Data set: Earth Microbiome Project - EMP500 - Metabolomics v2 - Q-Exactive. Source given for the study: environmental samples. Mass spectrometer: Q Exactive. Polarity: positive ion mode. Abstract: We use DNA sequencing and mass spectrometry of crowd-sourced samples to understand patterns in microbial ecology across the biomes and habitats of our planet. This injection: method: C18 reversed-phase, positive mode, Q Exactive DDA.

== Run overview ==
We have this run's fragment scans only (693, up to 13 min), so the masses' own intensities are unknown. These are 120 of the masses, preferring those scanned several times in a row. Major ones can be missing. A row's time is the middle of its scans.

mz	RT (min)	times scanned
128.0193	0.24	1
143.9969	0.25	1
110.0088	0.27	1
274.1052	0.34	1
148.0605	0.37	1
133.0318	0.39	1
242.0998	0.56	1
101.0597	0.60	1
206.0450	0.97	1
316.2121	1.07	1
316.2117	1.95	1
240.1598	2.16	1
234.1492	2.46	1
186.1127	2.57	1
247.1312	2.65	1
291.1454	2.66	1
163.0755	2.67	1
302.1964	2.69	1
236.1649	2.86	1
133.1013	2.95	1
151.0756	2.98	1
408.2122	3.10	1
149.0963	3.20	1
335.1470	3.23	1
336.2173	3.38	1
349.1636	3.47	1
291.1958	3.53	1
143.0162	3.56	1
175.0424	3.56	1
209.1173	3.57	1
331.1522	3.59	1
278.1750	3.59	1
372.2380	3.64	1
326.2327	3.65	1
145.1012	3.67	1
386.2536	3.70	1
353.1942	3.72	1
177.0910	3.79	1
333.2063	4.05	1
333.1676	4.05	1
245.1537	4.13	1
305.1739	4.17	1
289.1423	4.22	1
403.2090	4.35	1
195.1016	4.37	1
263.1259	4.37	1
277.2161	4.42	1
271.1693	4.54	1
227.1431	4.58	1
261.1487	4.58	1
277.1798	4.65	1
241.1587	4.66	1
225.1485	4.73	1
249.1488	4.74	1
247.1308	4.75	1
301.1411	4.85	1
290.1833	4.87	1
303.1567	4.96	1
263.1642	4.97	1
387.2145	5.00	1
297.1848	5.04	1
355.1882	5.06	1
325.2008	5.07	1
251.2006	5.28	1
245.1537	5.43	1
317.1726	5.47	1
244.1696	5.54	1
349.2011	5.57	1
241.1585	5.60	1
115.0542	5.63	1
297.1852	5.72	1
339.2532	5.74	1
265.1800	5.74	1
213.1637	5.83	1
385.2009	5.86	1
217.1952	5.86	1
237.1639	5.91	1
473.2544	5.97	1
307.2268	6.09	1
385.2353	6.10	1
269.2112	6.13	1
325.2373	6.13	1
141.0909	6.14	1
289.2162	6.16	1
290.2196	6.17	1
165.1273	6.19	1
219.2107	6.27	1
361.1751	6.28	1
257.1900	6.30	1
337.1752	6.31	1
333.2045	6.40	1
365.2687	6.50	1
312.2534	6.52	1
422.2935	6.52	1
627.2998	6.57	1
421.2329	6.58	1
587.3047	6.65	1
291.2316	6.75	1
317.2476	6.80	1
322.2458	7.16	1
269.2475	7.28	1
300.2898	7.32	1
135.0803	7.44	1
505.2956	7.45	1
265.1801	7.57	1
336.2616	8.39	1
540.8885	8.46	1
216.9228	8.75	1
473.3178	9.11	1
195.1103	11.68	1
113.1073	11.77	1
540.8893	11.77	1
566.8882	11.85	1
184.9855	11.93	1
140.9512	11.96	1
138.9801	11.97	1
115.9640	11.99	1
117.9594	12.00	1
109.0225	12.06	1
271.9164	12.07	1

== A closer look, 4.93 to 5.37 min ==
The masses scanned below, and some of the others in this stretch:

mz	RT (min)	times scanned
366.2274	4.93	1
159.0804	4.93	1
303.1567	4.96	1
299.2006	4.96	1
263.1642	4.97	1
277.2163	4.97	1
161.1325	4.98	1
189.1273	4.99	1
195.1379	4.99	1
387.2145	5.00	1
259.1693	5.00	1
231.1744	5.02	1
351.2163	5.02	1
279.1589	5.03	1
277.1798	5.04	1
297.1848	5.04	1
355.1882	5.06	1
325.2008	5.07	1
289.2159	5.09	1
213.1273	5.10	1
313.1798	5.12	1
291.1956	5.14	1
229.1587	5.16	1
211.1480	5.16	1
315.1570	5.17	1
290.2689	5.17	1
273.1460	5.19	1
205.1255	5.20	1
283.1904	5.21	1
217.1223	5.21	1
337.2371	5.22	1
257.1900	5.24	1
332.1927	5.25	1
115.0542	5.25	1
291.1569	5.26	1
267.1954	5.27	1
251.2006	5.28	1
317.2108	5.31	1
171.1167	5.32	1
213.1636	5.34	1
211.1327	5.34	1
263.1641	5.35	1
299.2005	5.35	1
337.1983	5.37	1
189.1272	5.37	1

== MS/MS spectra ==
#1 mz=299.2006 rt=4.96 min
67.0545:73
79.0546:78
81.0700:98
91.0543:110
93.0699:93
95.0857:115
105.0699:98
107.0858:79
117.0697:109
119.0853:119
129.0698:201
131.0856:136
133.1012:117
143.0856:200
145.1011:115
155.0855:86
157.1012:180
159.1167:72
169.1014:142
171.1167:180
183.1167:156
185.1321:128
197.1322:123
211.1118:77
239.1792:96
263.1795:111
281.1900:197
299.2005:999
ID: Composition C20H27O2+; not identified further.
Peak formulas, by exact mass: 299.2005 = precursor | 281.1900 = C20H25O+ (H2O lost) | 263.1795 = C20H23+ (2 H2O lost) | 239.1792 = C18H23+ (C2H4O2 lost) | 211.1118 = C15H15O+ (C5H12O lost) | 197.1322 = C15H17+ | 185.1321 = C14H17+ | 183.1167 = C14H15+ | 171.1167 = C13H15+ | 169.1014 = C13H13+ | 159.1167 = C12H15+ | 157.1012 = C12H13+ | 155.0855 = C12H11+ | 143.0856 = C11H11+ | 129.0698 = C10H9+ | 119.0853 = C9H11+ | 117.0697 = C9H9+ | 107.0858 = C8H11+ | 105.0699 = C8H9+ | 95.0857 = C7H11+ | 93.0699 = C7H9+ | 91.0543 = C7H7+ | 81.0700 = C6H9+ | 79.0546 = C6H7+ | 67.0545 = C5H7+

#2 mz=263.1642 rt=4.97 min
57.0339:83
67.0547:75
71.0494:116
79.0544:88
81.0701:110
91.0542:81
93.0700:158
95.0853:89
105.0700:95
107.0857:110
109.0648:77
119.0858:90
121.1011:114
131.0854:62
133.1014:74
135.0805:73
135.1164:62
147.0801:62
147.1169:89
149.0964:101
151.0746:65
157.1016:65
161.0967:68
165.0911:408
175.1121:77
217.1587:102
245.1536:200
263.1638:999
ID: Composition C16H23O3+; not identified further.
Peak formulas, by exact mass: 263.1638 = precursor | 245.1536 = C16H21O2+ (H2O lost) | 217.1587 = C15H21O+ (CH2O2 lost) | 175.1121 = C12H15O+ (C4H8O2 lost) | 165.0911 = C10H13O2+ (C6H10O lost) | 161.0967 = C11H13O+ | 157.1016 = C12H13+ | 151.0746 = C9H11O2+ | 149.0964 = C10H13O+ | 147.1169 = C11H15+ | 147.0801 = C10H11O+ | 135.1164 = C10H15+ | 135.0805 = C9H11O+ | 119.0858 = C9H11+ | 109.0648 = C7H9O+ | 107.0857 = C8H11+ | 105.0700 = C8H9+ | 95.0853 = C7H11+ | 93.0700 = C7H9+ | 91.0542 = C7H7+ | 81.0701 = C6H9+ | 79.0544 = C6H7+ | 71.0494 = C4H7O+ | 67.0547 = C5H7+ | 57.0339 = C3H5O+

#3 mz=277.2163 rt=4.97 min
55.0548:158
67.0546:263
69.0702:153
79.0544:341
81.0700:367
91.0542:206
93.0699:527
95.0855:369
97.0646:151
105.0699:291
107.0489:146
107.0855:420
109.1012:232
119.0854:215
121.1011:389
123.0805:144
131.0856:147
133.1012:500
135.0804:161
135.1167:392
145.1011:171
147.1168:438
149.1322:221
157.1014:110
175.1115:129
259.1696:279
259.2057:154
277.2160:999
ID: Composition C18H29O2+; not identified further.
Peak formulas, by exact mass: 277.2160 = precursor | 259.2057 = C18H27O+ (H2O lost) | 175.1115 = C12H15O+ | 149.1322 = C11H17+ | 147.1168 = C11H15+ | 135.1167 = C10H15+ | 135.0804 = C9H11O+ | 123.0805 = C8H11O+ | 119.0854 = C9H11+ | 109.1012 = C8H13+ | 107.0855 = C8H11+ | 107.0489 = C7H7O+ | 105.0699 = C8H9+ | 97.0646 = C6H9O+ | 95.0855 = C7H11+ | 93.0699 = C7H9+ | 91.0542 = C7H7+ | 81.0700 = C6H9+ | 79.0544 = C6H7+ | 69.0702 = C5H9+ | 67.0546 = C5H7+ | 55.0548 = C4H7+

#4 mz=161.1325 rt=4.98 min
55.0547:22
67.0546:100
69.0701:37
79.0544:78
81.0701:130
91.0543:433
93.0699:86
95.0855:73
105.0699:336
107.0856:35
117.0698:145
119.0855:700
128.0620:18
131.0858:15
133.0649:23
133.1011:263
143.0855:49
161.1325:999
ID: Composition C12H17+; not identified further.
Peak formulas, by exact mass: 161.1325 = precursor | 119.0855 = C9H11+ (C3H6 lost) | 117.0698 = C9H9+ (C3H8 lost) | 107.0856 = C8H11+ (C4H6 lost) | 105.0699 = C8H9+ (C4H8 lost) | 95.0855 = C7H11+ (C5H6 lost) | 93.0699 = C7H9+ (C5H8 lost) | 91.0543 = C7H7+ (C5H10 lost) | 81.0701 = C6H9+ (C6H8 lost) | 79.0544 = C6H7+ (C6H10 lost) | 69.0701 = C5H9+ (C7H8 lost) | 67.0546 = C5H7+ (C7H10 lost)

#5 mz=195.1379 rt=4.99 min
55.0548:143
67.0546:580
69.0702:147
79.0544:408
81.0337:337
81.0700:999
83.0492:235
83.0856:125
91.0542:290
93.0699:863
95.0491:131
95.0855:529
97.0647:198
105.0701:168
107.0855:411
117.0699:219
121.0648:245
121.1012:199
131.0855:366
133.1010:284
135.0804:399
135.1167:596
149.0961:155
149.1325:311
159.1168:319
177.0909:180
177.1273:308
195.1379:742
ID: Composition C12H19O2+; not identified further.
Peak formulas, by exact mass: 195.1379 = precursor | 177.1273 = C12H17O+ (H2O lost) | 159.1168 = C12H15+ (2 H2O lost) | 149.1325 = C11H17+ (CH2O2 lost) | 149.0961 = C10H13O+ (C2H6O lost) | 135.1167 = C10H15+ (C2H4O2 lost) | 135.0804 = C9H11O+ (C3H8O lost) | 121.0648 = C8H9O+ (C4H10O lost) | 117.0699 = C9H9+ | 107.0855 = C8H11+ (C4H8O2 lost) | 105.0701 = C8H9+ (C4H10O2 lost) | 97.0647 = C6H9O+ (C6H10O lost) | 95.0855 = C7H11+ | 95.0491 = C6H7O+ | 93.0699 = C7H9+ | 91.0542 = C7H7+ | 83.0856 = C6H11+ | 83.0492 = C5H7O+ | 81.0700 = C6H9+ | 81.0337 = C5H5O+ | 79.0544 = C6H7+ | 69.0702 = C5H9+ | 67.0546 = C5H7+ | 55.0548 = C4H7+

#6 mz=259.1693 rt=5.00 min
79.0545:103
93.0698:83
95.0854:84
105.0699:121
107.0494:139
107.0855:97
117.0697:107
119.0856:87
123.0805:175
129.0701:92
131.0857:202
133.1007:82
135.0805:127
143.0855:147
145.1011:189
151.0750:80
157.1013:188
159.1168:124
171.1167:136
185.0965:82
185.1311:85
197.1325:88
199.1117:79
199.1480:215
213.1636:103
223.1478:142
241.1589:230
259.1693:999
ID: Composition C17H23O2+; not identified further.
Peak formulas, by exact mass: 259.1693 = precursor | 241.1589 = C17H21O+ (H2O lost) | 223.1478 = C17H19+ (2 H2O lost) | 213.1636 = C16H21+ (CH2O2 lost) | 199.1480 = C15H19+ (C2H4O2 lost) | 199.1117 = C14H15O+ (C3H8O lost) | 197.1325 = C15H17+ (C2H6O2 lost) | 185.0965 = C13H13O+ (C4H10O lost) | 171.1167 = C13H15+ (C4H8O2 lost) | 159.1168 = C12H15+ | 157.1013 = C12H13+ | 151.0750 = C9H11O2+ | 143.0855 = C11H11+ | 135.0805 = C9H11O+ | 129.0701 = C10H9+ | 123.0805 = C8H11O+ | 119.0856 = C9H11+ | 117.0697 = C9H9+ | 107.0855 = C8H11+ | 107.0494 = C7H7O+ | 105.0699 = C8H9+ | 95.0854 = C7H11+ | 93.0698 = C7H9+ | 79.0545 = C6H7+

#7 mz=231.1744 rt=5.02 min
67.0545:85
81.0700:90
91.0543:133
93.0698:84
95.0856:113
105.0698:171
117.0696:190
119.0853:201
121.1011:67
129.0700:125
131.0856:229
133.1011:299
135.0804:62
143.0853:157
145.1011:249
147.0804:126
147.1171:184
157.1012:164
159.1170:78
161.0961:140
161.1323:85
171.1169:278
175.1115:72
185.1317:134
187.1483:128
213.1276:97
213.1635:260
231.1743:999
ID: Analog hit: 5-hydroxyculmorin | CC1(C)C(O)CCC2(C)C3C(O)CC2(C)C(O)C31 | [M+H-2H2O]+ | delta +12.0000 | +C. 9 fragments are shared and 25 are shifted. That gives C16H23O+. The scaffold is a hypothesis.
Peak formulas, by exact mass: 231.1743 = precursor | 213.1635 = C16H21+ (H2O lost) | 187.1483 = C14H19+ (C2H4O lost) | 185.1317 = C14H17+ (C2H6O lost) | 175.1115 = C12H15O+ (C4H8 lost) | 171.1169 = C13H15+ (C3H8O lost) | 161.1323 = C12H17+ (C4H6O lost) | 161.0961 = C11H13O+ (C5H10 lost) | 159.1170 = C12H15+ (C4H8O lost) | 157.1012 = C12H13+ (C4H10O lost) | 147.1171 = C11H15+ (C5H8O lost) | 147.0804 = C10H11O+ (C6H12 lost) | 143.0853 = C11H11+ (C5H12O lost) | 135.0804 = C9H11O+ (C7H12 lost) | 129.0700 = C10H9+ | 119.0853 = C9H11+ | 117.0696 = C9H9+ | 105.0698 = C8H9+ | 95.0856 = C7H11+ | 93.0698 = C7H9+ | 91.0543 = C7H7+ | 81.0700 = C6H9+ | 67.0545 = C5H7+

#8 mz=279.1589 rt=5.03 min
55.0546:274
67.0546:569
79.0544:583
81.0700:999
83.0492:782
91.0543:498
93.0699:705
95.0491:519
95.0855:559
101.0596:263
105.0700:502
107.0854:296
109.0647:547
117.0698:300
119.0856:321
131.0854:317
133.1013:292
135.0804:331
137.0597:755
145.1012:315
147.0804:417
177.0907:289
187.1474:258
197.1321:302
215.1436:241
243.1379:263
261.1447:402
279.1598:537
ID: Composition C16H23O4+; not identified further.
Peak formulas, by exact mass: 279.1598 = precursor | 243.1379 = C16H19O2+ (2 H2O lost) | 215.1436 = C15H19O+ (CH2O2 + H2O lost) | 197.1321 = C15H17+ | 187.1474 = C14H19+ (C2H4O4 lost) | 177.0907 = C11H13O2+ | 147.0804 = C10H11O+ | 137.0597 = C8H9O2+ | 135.0804 = C9H11O+ | 119.0856 = C9H11+ | 117.0698 = C9H9+ | 109.0647 = C7H9O+ | 107.0854 = C8H11+ | 105.0700 = C8H9+ | 101.0596 = C5H9O2+ | 95.0855 = C7H11+ | 95.0491 = C6H7O+ | 93.0699 = C7H9+ | 91.0543 = C7H7+ | 83.0492 = C5H7O+ | 81.0700 = C6H9+ | 79.0544 = C6H7+ | 67.0546 = C5H7+ | 55.0546 = C4H7+

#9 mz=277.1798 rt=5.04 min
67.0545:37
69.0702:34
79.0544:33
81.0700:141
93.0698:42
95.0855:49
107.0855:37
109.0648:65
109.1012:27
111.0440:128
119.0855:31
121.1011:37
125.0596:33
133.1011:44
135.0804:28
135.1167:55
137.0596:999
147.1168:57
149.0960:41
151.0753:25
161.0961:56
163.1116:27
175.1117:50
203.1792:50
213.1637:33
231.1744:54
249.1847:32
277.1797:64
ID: Composition C17H25O3+; not identified further.
Peak formulas, by exact mass: 277.1797 = precursor | 231.1744 = C16H23O+ (CH2O2 lost) | 203.1792 = C15H23+ (C2H2O3 lost) | 175.1117 = C12H15O+ | 161.0961 = C11H13O+ | 149.0960 = C10H13O+ | 147.1168 = C11H15+ | 137.0596 = C8H9O2+ | 135.1167 = C10H15+ | 111.0440 = C6H7O2+ | 109.0648 = C7H9O+ | 95.0855 = C7H11+ | 93.0698 = C7H9+ | 81.0700 = C6H9+

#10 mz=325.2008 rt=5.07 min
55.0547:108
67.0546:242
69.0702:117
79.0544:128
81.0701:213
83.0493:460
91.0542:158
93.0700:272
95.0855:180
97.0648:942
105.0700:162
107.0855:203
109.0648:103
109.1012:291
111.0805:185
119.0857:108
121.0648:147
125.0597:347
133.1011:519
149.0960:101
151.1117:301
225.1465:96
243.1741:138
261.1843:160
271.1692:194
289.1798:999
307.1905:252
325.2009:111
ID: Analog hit: FA 18:2;O3 | [M+H-H2O]+ | delta +13.9793 | +O -H2. (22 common, 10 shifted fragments) Ion formula C18H29O5+. The scaffold is a hypothesis.
Peak formulas, by exact mass: 325.2009 = precursor | 307.1905 = C18H27O4+ (H2O lost) | 289.1798 = C18H25O3+ (2 H2O lost) | 271.1692 = C18H23O2+ (3 H2O lost) | 243.1741 = C17H23O+ | 151.1117 = C10H15O+ | 149.0960 = C10H13O+ | 125.0597 = C7H9O2+ | 121.0648 = C8H9O+ | 119.0857 = C9H11+ | 111.0805 = C7H11O+ | 109.1012 = C8H13+ | 109.0648 = C7H9O+ | 107.0855 = C8H11+ | 105.0700 = C8H9+ | 97.0648 = C6H9O+ | 95.0855 = C7H11+ | 93.0700 = C7H9+ | 91.0542 = C7H7+ | 83.0493 = C5H7O+ | 81.0701 = C6H9+ | 79.0544 = C6H7+ | 69.0702 = C5H9+ | 67.0546 = C5H7+ | 55.0547 = C4H7+

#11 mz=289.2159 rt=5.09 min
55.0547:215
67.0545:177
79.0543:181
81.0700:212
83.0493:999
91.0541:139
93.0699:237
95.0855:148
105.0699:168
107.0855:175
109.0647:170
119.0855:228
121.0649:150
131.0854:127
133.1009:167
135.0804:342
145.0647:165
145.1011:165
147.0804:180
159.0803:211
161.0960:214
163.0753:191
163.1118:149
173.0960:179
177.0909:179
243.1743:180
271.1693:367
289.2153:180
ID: Composition C19H29O2+; not identified further.
Peak formulas, by exact mass: 289.2153 = precursor | 243.1743 = C17H23O+ (C2H6O lost) | 177.0909 = C11H13O2+ | 173.0960 = C12H13O+ | 163.1118 = C11H15O+ | 163.0753 = C10H11O2+ | 161.0960 = C11H13O+ | 159.0803 = C11H11O+ | 147.0804 = C10H11O+ | 145.0647 = C10H9O+ | 135.0804 = C9H11O+ | 121.0649 = C8H9O+ | 119.0855 = C9H11+ | 109.0647 = C7H9O+ | 107.0855 = C8H11+ | 105.0699 = C8H9+ | 95.0855 = C7H11+ | 93.0699 = C7H9+ | 91.0541 = C7H7+ | 83.0493 = C5H7O+ | 81.0700 = C6H9+ | 79.0543 = C6H7+ | 67.0545 = C5H7+ | 55.0547 = C4H7+
Chance of each structure for C19H28O2 [M+H]+: Trestolone, CC1CC2=CC(=O)CCC2C2CCC3(C)C(O)CCC3C12: 0.14 | nonadeca-2,5,8,11-tetraene-4,10-dione, CC=CC(=O)C=CCC=CC(=O)C=CCCCCCCC: 0.04 | Normethandrone, CC1(O)CCC2C3CCC4=CC(=O)CCC4C3CCC21C: 0.04 | something else: 0.78

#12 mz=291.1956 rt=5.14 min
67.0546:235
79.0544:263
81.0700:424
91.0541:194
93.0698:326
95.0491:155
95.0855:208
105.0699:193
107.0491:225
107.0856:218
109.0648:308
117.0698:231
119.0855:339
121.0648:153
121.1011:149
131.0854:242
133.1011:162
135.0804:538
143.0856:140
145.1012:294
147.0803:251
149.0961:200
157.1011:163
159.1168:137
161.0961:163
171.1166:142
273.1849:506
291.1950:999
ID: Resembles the [M+H-2H2O]+ spectrum of FA 18:2;O3 (m/z 293.2111); the precursor differs by -H2. 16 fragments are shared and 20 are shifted. Ion formula C18H27O3+. The link is tentative.
Peak formulas, by exact mass: 291.1950 = precursor | 273.1849 = C18H25O2+ (H2O lost) | 171.1166 = C13H15+ | 161.0961 = C11H13O+ | 159.1168 = C12H15+ | 157.1011 = C12H13+ | 149.0961 = C10H13O+ | 147.0803 = C10H11O+ | 143.0856 = C11H11+ | 135.0804 = C9H11O+ | 121.0648 = C8H9O+ | 119.0855 = C9H11+ | 117.0698 = C9H9+ | 109.0648 = C7H9O+ | 107.0856 = C8H11+ | 107.0491 = C7H7O+ | 105.0699 = C8H9+ | 95.0855 = C7H11+ | 95.0491 = C6H7O+ | 93.0698 = C7H9+ | 91.0541 = C7H7+ | 81.0700 = C6H9+ | 79.0544 = C6H7+ | 67.0546 = C5H7+

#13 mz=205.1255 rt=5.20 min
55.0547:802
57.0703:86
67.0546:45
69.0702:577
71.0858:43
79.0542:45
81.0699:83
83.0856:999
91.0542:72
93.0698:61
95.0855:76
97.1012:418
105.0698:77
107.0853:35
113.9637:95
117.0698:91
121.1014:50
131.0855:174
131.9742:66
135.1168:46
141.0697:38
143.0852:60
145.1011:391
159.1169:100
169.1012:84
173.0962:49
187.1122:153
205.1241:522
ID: Small ions: 97.1012 C7H13+, 83.0856 C6H11+, 69.0702 C5H9+, 57.0703 C4H9+, 55.0547 C4H7+. Candidate ion formulas, none certain: C10H21O2S+, score 0.27.

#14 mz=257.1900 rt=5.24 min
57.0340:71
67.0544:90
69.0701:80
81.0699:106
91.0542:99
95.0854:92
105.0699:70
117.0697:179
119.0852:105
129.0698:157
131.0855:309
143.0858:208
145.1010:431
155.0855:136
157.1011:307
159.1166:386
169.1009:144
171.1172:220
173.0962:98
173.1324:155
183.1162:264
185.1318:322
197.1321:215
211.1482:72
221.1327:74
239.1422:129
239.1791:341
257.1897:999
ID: Composition C18H25O+; not identified further.
Peak formulas, by exact mass: 257.1897 = precursor | 239.1791 = C18H23+ (H2O lost) | 211.1482 = C16H19+ (C2H6O lost) | 197.1321 = C15H17+ (C3H8O lost) | 185.1318 = C14H17+ (C4H8O lost) | 183.1162 = C14H15+ (C4H10O lost) | 173.1324 = C13H17+ (C5H8O lost) | 173.0962 = C12H13O+ (C6H12 lost) | 171.1172 = C13H15+ (C5H10O lost) | 169.1009 = C13H13+ (C5H12O lost) | 159.1166 = C12H15+ (C6H10O lost) | 157.1011 = C12H13+ | 155.0855 = C12H11+ | 143.0858 = C11H11+ | 129.0698 = C10H9+ | 119.0852 = C9H11+ | 117.0697 = C9H9+ | 105.0699 = C8H9+ | 95.0854 = C7H11+ | 91.0542 = C7H7+ | 81.0699 = C6H9+ | 69.0701 = C5H9+ | 67.0544 = C5H7+ | 57.0340 = C3H5O+

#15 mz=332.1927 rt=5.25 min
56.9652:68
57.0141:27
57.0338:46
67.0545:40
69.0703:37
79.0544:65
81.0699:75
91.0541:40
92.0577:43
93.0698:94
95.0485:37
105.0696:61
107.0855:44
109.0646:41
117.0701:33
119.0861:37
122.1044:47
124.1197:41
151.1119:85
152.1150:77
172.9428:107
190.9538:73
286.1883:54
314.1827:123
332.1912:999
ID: Mass differences fit H2O to 314.1827, CH2O2 to 286.1883. Small ions: 151.1119 C10H15O+, 117.0701 C9H9+, 109.0646 C7H9O+, 107.0855 C8H11+, 105.0696 C8H9+, 93.0698 C7H9+, 91.0541 C7H7+, 81.0699 C6H9+, 79.0544 C6H7+, 69.0703 C5H9+, 67.0545 C5H7+, 57.0338 C3H5O+.

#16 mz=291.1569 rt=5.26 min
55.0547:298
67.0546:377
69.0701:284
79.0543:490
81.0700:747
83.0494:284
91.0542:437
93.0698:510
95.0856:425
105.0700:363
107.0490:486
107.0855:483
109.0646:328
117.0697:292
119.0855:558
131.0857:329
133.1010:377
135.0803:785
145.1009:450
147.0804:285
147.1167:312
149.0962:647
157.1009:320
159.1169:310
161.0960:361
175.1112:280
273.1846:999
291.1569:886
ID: Composition C15H24NaO4+; not identified further. This ion alone may not settle the call.
Peak formulas, by exact mass: 291.1569 = precursor | 175.1112 = C12H15O+ | 161.0960 = C11H13O+ | 159.1169 = C12H15+ | 157.1009 = C12H13+ | 149.0962 = C10H13O+ | 147.1167 = C11H15+ | 147.0804 = C10H11O+ | 135.0803 = C9H11O+ | 119.0855 = C9H11+ | 117.0697 = C9H9+ | 109.0646 = C7H9O+ | 107.0855 = C8H11+ | 107.0490 = C7H7O+ | 105.0700 = C8H9+ | 95.0856 = C7H11+ | 93.0698 = C7H9+ | 91.0542 = C7H7+ | 83.0494 = C5H7O+ | 81.0700 = C6H9+ | 79.0543 = C6H7+ | 69.0701 = C5H9+ | 67.0546 = C5H7+ | 55.0547 = C4H7+

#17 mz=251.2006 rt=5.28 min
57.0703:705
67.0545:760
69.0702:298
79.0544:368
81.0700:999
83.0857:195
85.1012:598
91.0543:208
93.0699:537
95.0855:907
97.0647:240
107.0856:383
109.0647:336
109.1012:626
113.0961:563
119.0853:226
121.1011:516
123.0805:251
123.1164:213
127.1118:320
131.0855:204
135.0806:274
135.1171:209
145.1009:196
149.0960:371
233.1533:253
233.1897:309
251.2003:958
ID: Composition C16H27O2+; not identified further.
Peak formulas, by exact mass: 251.2003 = precursor | 233.1897 = C16H25O+ (H2O lost) | 149.0960 = C10H13O+ | 135.1171 = C10H15+ | 135.0806 = C9H11O+ | 127.1118 = C8H15O+ | 123.1164 = C9H15+ | 123.0805 = C8H11O+ | 119.0853 = C9H11+ | 113.0961 = C7H13O+ | 109.1012 = C8H13+ | 109.0647 = C7H9O+ | 107.0856 = C8H11+ | 97.0647 = C6H9O+ | 95.0855 = C7H11+ | 93.0699 = C7H9+ | 91.0543 = C7H7+ | 85.1012 = C6H13+ | 83.0857 = C6H11+ | 81.0700 = C6H9+ | 79.0544 = C6H7+ | 69.0702 = C5H9+ | 67.0545 = C5H7+ | 57.0703 = C4H9+

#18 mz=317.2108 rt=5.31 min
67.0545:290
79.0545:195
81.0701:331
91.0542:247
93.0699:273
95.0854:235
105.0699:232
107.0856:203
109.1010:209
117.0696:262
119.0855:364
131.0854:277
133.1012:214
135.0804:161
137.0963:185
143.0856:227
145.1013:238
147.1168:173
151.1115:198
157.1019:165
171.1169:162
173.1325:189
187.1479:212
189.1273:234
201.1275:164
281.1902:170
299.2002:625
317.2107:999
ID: Composition C20H29O3+; not identified further.
Peak formulas, by exact mass: 317.2107 = precursor | 299.2002 = C20H27O2+ (H2O lost) | 281.1902 = C20H25O+ (2 H2O lost) | 201.1275 = C14H17O+ | 189.1273 = C13H17O+ | 187.1479 = C14H19+ | 173.1325 = C13H17+ | 171.1169 = C13H15+ | 157.1019 = C12H13+ | 151.1115 = C10H15O+ | 147.1168 = C11H15+ | 143.0856 = C11H11+ | 137.0963 = C9H13O+ | 135.0804 = C9H11O+ | 119.0855 = C9H11+ | 117.0696 = C9H9+ | 109.1010 = C8H13+ | 107.0856 = C8H11+ | 105.0699 = C8H9+ | 95.0854 = C7H11+ | 93.0699 = C7H9+ | 91.0542 = C7H7+ | 81.0701 = C6H9+ | 79.0545 = C6H7+ | 67.0545 = C5H7+

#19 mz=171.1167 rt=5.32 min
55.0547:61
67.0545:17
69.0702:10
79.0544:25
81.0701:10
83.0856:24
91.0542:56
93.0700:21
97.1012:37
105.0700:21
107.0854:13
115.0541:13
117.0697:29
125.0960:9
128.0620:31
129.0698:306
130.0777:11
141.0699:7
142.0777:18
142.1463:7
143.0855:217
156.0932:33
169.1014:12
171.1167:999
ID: Composition C13H15+; not identified further.
Peak formulas, by exact mass: 171.1167 = precursor | 156.0932 = C12H12+• | 143.0855 = C11H11+ (C2H4 lost) | 129.0698 = C10H9+ (C3H6 lost) | 128.0620 = C10H8+• | 117.0697 = C9H9+ (C4H6 lost) | 115.0541 = C9H7+ (C4H8 lost) | 107.0854 = C8H11+ (C5H4 lost) | 105.0700 = C8H9+ (C5H6 lost) | 93.0700 = C7H9+ (C6H6 lost) | 91.0542 = C7H7+ (C6H8 lost) | 83.0856 = C6H11+ (C7H4 lost) | 79.0544 = C6H7+ (C7H8 lost) | 67.0545 = C5H7+ | 55.0547 = C4H7+

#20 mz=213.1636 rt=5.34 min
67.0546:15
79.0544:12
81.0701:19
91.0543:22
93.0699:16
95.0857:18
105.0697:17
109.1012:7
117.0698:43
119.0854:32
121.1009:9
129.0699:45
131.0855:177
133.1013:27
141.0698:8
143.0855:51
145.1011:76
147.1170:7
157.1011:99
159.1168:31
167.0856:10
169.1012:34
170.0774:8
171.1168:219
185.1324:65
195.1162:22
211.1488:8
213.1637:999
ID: Composition C16H21+; not identified further.
Peak formulas, by exact mass: 213.1637 = precursor | 185.1324 = C14H17+ (C2H4 lost) | 171.1168 = C13H15+ (C3H6 lost) | 169.1012 = C13H13+ (C3H8 lost) | 159.1168 = C12H15+ (C4H6 lost) | 157.1011 = C12H13+ (C4H8 lost) | 143.0855 = C11H11+ (C5H10 lost) | 129.0699 = C10H9+ (C6H12 lost) | 119.0854 = C9H11+ (C7H10 lost) | 117.0698 = C9H9+ (C7H12 lost) | 105.0697 = C8H9+ | 95.0857 = C7H11+ | 93.0699 = C7H9+ | 91.0543 = C7H7+ | 81.0701 = C6H9+ | 79.0544 = C6H7+ | 67.0546 = C5H7+

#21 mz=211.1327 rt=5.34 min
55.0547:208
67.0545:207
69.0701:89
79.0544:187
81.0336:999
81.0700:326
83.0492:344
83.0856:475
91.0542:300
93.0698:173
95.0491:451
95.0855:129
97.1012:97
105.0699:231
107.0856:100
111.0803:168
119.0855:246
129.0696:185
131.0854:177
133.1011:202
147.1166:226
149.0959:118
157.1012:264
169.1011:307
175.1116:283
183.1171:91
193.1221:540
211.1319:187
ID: Composition C12H19O3+; not identified further.
Peak formulas, by exact mass: 211.1319 = precursor | 193.1221 = C12H17O2+ (H2O lost) | 175.1116 = C12H15O+ (2 H2O lost) | 157.1012 = C12H13+ (3 H2O lost) | 149.0959 = C10H13O+ (C2H6O2 lost) | 147.1166 = C11H15+ (CH2O2 + H2O lost) | 129.0696 = C10H9+ | 119.0855 = C9H11+ (C3H8O3 lost) | 111.0803 = C7H11O+ | 107.0856 = C8H11+ | 105.0699 = C8H9+ | 97.1012 = C7H13+ | 95.0855 = C7H11+ | 95.0491 = C6H7O+ | 93.0698 = C7H9+ | 91.0542 = C7H7+ | 83.0856 = C6H11+ | 83.0492 = C5H7O+ | 81.0700 = C6H9+ | 81.0336 = C5H5O+ | 79.0544 = C6H7+ | 69.0701 = C5H9+ | 67.0545 = C5H7+ | 55.0547 = C4H7+
Chance of each structure for C12H18O3 [M+H]+: 2-furan-octanoic acid, O=C(O)CCCCCCCc1ccco1: 0.29 | something else: 0.71

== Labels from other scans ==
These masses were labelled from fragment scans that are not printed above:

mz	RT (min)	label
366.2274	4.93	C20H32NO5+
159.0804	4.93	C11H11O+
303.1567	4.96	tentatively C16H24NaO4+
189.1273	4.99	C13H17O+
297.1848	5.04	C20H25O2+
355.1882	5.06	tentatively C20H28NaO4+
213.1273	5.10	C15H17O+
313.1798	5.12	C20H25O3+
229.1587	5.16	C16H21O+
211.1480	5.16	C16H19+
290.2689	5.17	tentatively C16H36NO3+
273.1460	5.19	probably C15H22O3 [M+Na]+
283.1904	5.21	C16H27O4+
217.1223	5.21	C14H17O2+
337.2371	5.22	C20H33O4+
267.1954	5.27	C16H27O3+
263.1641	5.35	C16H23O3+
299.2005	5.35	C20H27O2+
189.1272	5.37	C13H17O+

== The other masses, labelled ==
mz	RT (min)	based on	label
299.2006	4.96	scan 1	C20H27O2+
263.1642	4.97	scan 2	C16H23O3+
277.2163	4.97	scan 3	C18H29O2+
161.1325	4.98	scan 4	C12H17+
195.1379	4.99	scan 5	C12H19O2+
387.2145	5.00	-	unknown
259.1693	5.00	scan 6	C17H23O2+
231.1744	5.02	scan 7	C16H23O+
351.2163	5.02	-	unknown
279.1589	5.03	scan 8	C16H23O4+
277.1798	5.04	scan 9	C17H25O3+
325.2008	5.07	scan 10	C18H29O5+
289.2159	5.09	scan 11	C19H29O2+
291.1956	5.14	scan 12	C18H27O3+
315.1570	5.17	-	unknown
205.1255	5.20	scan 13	unknown
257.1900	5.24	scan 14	C18H25O+
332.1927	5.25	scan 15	unknown
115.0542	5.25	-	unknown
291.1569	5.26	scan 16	probably C15H24NaO4+
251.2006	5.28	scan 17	C16H27O2+
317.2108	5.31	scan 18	C20H29O3+
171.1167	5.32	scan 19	C13H15+
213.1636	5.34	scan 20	C16H21+
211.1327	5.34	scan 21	C12H19O3+
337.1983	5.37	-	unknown